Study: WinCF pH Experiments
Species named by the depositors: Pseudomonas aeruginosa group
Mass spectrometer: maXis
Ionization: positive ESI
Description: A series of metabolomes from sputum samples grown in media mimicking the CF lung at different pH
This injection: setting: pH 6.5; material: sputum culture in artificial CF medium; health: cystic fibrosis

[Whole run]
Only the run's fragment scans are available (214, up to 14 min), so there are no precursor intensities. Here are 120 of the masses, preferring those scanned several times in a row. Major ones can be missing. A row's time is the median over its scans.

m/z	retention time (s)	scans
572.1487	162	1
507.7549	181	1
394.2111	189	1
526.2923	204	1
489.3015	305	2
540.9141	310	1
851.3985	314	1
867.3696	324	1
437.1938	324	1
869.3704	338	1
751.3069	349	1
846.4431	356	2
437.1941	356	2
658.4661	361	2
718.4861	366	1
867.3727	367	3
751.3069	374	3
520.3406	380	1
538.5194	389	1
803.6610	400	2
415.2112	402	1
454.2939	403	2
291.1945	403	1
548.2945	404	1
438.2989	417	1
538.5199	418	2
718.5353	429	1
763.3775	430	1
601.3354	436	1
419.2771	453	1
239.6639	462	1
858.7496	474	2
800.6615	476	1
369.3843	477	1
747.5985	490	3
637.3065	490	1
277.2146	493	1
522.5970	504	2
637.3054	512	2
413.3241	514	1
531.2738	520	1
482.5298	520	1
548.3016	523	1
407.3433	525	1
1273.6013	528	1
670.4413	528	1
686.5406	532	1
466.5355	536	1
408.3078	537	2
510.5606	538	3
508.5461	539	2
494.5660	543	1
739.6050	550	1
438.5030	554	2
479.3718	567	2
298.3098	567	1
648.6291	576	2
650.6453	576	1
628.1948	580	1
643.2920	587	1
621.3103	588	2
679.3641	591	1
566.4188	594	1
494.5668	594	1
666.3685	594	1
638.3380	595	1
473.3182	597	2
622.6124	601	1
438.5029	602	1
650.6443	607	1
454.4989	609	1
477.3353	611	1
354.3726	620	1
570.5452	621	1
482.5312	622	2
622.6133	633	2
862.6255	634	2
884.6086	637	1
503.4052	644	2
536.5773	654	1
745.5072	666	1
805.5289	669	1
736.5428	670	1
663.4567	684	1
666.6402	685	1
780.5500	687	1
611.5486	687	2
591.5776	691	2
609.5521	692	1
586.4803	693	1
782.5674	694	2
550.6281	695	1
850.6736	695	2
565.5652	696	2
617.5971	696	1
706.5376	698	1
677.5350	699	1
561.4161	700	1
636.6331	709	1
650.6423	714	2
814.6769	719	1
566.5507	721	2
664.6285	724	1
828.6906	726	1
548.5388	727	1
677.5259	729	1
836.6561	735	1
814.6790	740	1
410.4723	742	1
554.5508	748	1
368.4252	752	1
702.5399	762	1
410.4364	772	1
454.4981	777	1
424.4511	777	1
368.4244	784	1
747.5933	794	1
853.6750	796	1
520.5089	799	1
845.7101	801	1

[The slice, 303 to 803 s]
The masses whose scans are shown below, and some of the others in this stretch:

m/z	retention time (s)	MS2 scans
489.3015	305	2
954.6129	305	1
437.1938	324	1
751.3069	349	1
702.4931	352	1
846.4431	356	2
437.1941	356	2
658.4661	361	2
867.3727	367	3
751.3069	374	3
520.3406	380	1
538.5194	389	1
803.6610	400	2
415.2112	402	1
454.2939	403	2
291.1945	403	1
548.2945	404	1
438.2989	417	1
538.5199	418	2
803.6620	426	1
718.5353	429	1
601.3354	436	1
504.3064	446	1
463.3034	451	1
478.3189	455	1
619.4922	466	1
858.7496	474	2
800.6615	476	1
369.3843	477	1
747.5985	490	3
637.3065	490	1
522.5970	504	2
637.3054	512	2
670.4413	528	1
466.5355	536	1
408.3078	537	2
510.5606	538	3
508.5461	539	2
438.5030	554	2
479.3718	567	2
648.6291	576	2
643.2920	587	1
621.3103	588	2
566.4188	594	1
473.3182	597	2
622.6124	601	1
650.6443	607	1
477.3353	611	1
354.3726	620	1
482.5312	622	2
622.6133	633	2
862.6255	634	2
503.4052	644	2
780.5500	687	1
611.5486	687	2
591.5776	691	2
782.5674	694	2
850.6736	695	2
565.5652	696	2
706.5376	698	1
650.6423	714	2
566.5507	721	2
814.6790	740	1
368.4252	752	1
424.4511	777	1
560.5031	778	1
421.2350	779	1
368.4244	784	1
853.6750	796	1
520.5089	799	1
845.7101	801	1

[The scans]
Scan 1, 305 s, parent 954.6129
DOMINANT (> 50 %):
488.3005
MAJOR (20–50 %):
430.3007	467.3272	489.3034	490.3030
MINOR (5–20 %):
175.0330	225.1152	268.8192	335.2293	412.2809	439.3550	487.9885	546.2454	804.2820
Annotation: Tentative composition C52H86N2NaO12+. The selected precursor is its M+1 isotope peak.

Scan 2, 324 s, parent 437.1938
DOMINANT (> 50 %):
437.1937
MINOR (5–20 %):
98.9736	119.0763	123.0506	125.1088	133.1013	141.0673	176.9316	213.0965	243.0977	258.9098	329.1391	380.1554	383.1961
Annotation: Tentative composition C24H30NaO6+. This scan alone may not settle the call.

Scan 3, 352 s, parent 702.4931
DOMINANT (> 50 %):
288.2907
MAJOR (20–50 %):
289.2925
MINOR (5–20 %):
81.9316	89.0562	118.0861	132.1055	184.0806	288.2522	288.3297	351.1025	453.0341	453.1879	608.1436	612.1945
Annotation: Tentative composition C41H68NO8+.
Peak assignments:
  118.0861 C5H12NO2+
  288.2522 C16H34NO3+
  288.2907 C17H38NO2+

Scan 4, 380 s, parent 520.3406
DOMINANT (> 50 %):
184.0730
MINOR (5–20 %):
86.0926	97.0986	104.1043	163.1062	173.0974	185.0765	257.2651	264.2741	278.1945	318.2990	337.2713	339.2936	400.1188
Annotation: Ion formula C26H51NO7P+; adduct and structure open.
Peak assignments:
  318.2990 C18H40NO3+
  337.2713 C21H37O3+ (loss of C5H14NO4P)
  339.2936 C24H37N+•

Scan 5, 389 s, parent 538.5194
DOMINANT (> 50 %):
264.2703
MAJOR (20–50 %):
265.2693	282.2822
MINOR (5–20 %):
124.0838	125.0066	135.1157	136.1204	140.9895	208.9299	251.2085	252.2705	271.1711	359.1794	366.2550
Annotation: Ion formula C34H68NO3+; adduct and structure open. This scan alone may not settle the call. Much of the strong signal is not assigned to this ion.

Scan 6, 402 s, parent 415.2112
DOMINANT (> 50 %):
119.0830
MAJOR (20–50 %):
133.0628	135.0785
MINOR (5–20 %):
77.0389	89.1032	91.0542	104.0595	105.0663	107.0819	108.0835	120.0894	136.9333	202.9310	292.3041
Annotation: Tentative composition C24H31O6+. Much of the strong signal is not assigned to this ion.

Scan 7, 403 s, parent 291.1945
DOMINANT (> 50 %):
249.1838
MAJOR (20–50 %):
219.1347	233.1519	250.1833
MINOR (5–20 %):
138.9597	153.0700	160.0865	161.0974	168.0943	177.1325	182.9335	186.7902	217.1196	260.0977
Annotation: Tentative composition C18H27O3+. This scan alone may not settle the call. Much of the strong signal is not assigned to this ion.

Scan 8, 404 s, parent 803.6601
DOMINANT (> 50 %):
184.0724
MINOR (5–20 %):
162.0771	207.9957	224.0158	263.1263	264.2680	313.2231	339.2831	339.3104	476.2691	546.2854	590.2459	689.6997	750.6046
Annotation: Likely formula C45H91N2O7P ([M+H]+, ion C45H92N2O7P+). This scan alone may not settle the call.
Peak assignments:
  263.1263 C15H19O4+
  264.2680 C18H34N+
  313.2231 C13H34N2O4P+

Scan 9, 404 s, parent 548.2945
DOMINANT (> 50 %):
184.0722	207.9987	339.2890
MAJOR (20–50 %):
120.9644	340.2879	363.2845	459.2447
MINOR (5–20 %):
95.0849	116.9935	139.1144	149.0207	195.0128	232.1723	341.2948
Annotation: Small ions: 95.0849 C7H11+.

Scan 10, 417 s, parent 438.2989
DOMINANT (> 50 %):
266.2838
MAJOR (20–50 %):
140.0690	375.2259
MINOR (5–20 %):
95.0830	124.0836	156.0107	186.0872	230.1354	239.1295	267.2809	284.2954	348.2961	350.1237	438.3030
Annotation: Tentative composition C21H45NO6P+.

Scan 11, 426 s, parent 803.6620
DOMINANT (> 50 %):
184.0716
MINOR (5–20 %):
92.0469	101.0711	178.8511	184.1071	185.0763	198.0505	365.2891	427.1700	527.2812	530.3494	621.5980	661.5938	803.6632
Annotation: Tentative composition C45H92N2O7P+.
Peak assignments:
  101.0711 C4H9N2O+
  621.5980 C44H77O+
  803.6632 C45H92N2O7P+ (precursor)

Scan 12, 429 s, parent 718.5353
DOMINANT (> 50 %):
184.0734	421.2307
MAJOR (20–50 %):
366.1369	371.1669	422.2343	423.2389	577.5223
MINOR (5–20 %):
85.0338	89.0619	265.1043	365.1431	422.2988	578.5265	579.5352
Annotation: Tentative composition C39H77NO8P+.

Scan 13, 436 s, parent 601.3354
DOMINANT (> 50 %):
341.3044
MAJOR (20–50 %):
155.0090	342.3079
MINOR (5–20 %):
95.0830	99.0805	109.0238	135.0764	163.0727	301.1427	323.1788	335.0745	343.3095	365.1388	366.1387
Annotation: Probably LPI 18:0, C27H53O12P, as [M+H]+.
Peak assignments:
  99.0805 C6H11O+
  335.0745 C9H20O11P+
  341.3044 C21H41O3+

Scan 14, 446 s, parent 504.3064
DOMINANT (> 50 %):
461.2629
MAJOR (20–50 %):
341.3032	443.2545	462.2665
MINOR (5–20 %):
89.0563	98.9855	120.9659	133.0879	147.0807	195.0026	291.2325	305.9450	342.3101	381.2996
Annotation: Ion formula C23H48NNaO7P+; adduct and structure open. Likely class: Glycerophospholipids.
Peak assignments:
  133.0879 C9H11N+•
  147.0807 C10H11O+
  195.0026 C3H9NaO6P+
  341.3032 C21H41O3+ (loss of C2H7NNaO4P)
  443.2545 C21H41NaO6P+ (loss of C2H7NO)
  461.2629 C21H43NaO7P+ (loss of C2H5N)

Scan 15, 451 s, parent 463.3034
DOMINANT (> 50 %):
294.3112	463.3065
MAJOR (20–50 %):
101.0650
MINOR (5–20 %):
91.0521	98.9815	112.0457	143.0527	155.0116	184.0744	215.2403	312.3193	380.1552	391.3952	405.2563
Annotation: No annotation.

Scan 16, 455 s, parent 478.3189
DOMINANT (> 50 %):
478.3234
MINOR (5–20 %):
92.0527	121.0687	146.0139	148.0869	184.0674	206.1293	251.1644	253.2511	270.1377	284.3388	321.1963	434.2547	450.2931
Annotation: Tentative composition C33H40N3+. This scan alone may not settle the call.

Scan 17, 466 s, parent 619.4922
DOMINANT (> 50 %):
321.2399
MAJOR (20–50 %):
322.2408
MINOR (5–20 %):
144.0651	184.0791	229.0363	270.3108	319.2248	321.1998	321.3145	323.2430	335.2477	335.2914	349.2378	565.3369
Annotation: Tentative composition C38H67O6+. This scan alone may not settle the call.
Peak assignments:
  319.2248 C20H31O3+
  321.2399 C20H33O3+
  321.3145 C22H41O+
  349.2378 C21H33O4+

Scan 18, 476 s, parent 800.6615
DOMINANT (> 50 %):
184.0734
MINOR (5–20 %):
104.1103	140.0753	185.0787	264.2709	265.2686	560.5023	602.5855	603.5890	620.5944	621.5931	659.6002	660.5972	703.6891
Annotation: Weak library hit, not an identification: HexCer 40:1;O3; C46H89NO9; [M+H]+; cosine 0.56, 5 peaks.

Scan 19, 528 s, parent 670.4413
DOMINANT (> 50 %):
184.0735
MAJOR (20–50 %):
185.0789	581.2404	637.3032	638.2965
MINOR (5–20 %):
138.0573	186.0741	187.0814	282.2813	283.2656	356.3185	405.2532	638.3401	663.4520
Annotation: [M+H]+ of PC 28:4, C36H64NO8P (rule-based lipid annotation). Sum composition; the individual chains are not resolved.
Peak assignments:
  405.2532 C24H38O3P+

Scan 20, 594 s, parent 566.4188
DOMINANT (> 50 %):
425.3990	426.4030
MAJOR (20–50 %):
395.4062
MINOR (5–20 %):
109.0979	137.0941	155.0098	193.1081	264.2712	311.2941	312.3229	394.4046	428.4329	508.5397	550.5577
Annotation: Ion formula C29H61NO7P+; adduct and structure open.
Peak assignments:
  155.0098 C3H8O5P+
  311.2941 C20H39O2+
  394.4046 C26H52NO+ (loss of C3H9O6P)
  425.3990 C27H53O3+ (loss of C2H8NO4P)

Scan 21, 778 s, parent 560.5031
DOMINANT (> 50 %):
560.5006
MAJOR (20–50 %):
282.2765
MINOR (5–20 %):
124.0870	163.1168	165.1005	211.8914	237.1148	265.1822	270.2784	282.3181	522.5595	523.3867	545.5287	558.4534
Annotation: Ion formula C34H67NNaO3+; adduct and structure open. Another ion of the same compound would help confirm this.

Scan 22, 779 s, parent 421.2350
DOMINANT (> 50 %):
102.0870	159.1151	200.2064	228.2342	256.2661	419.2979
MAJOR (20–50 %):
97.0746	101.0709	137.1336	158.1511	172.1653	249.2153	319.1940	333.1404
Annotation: Small ions: 101.0709 C4H9N2O+.

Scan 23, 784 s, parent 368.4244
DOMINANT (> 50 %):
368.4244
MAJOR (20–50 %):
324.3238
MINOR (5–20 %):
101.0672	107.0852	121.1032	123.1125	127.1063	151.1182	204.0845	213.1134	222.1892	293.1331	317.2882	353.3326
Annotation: Tentative composition C25H54N+.

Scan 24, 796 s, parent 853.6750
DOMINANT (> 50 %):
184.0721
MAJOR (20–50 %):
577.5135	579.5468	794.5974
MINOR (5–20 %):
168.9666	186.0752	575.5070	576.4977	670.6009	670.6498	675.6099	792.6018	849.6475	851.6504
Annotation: Tentative composition C49H94N2O7P+. This scan alone may not settle the call.
Peak assignments:
  576.4977 C36H66NO4+
  670.6498 C45H84NO2+ (loss of C4H10NO5P)
  792.6018 C47H85O7P+•

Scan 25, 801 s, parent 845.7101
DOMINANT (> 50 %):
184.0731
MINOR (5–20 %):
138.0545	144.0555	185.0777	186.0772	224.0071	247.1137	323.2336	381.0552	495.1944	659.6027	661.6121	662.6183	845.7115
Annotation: A weak lead: PC O-40:2, C48H94NO7P, [M+NH4]+.
Peak assignments:
  138.0545 C7H8NO2+
  845.7115 C48H98N2O7P+ (precursor)

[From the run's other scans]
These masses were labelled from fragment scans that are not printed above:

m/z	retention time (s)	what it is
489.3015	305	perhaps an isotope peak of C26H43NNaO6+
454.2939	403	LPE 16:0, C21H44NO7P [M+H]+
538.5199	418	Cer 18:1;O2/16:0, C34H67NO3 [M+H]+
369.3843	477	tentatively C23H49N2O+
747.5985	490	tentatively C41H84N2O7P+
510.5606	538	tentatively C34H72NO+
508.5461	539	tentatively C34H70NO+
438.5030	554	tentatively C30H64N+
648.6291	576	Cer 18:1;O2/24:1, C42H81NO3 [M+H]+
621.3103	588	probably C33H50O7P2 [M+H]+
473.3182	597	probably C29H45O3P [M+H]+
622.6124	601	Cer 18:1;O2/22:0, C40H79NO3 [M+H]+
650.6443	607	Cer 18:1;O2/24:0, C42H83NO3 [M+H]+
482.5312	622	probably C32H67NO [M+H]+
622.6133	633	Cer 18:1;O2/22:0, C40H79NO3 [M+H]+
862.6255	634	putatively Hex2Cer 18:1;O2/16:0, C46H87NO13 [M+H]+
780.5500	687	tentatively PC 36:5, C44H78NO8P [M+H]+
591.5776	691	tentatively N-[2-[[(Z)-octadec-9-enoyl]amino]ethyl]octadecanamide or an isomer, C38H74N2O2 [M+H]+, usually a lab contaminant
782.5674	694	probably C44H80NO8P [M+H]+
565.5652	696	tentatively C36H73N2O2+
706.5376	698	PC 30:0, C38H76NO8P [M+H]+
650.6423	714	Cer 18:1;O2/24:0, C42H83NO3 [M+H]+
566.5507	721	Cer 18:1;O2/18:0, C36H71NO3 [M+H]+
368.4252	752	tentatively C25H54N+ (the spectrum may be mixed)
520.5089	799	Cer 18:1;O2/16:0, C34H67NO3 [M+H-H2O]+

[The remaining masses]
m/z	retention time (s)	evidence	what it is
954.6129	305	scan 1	perhaps an isotope peak of C52H86N2NaO12+
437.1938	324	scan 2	tentatively C24H30NaO6+
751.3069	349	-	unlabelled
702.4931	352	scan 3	tentatively C41H68NO8+
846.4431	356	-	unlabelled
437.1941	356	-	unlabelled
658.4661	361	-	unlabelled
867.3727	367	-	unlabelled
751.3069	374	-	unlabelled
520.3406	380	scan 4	C26H51NO7P+
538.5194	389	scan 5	probably C34H68NO3+ (the spectrum may be mixed)
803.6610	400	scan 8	probably C45H91N2O7P [M+H]+
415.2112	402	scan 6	tentatively C24H31O6+ (the spectrum may be mixed)
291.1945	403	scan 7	tentatively C18H27O3+ (the spectrum may be mixed)
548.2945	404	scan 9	unlabelled
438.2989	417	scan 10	tentatively C21H45NO6P+
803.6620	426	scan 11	tentatively C45H92N2O7P+
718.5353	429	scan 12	tentatively C39H77NO8P+
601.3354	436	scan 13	likely LPI 18:0, C27H53O12P [M+H]+
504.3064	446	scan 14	C23H48NNaO7P+
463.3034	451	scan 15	unlabelled
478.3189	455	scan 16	tentatively C33H40N3+
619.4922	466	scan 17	tentatively C38H67O6+
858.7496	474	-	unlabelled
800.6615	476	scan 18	unlabelled
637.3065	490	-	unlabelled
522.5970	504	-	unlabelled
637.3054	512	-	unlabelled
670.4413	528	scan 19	PC 28:4, C36H64NO8P [M+H]+
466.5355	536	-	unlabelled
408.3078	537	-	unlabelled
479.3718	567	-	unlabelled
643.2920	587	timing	probably [M+Na]+ of the molecule that gives 621.3103 (C33H50O7P2)
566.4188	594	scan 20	C29H61NO7P+
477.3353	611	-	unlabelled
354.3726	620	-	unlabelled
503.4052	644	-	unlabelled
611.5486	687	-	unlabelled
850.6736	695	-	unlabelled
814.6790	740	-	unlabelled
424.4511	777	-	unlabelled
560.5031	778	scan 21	probably C34H67NNaO3+
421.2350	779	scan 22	unlabelled
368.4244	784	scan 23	tentatively C25H54N+
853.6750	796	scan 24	tentatively C49H94N2O7P+
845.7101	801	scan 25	tentatively PC O-40:2, C48H94NO7P [M+NH4]+

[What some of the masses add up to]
- At 588 s, 2 masses probably come from one molecule, C33H50O7P2: 621.3103 [M+H]+ and 643.2920 [M+Na]+.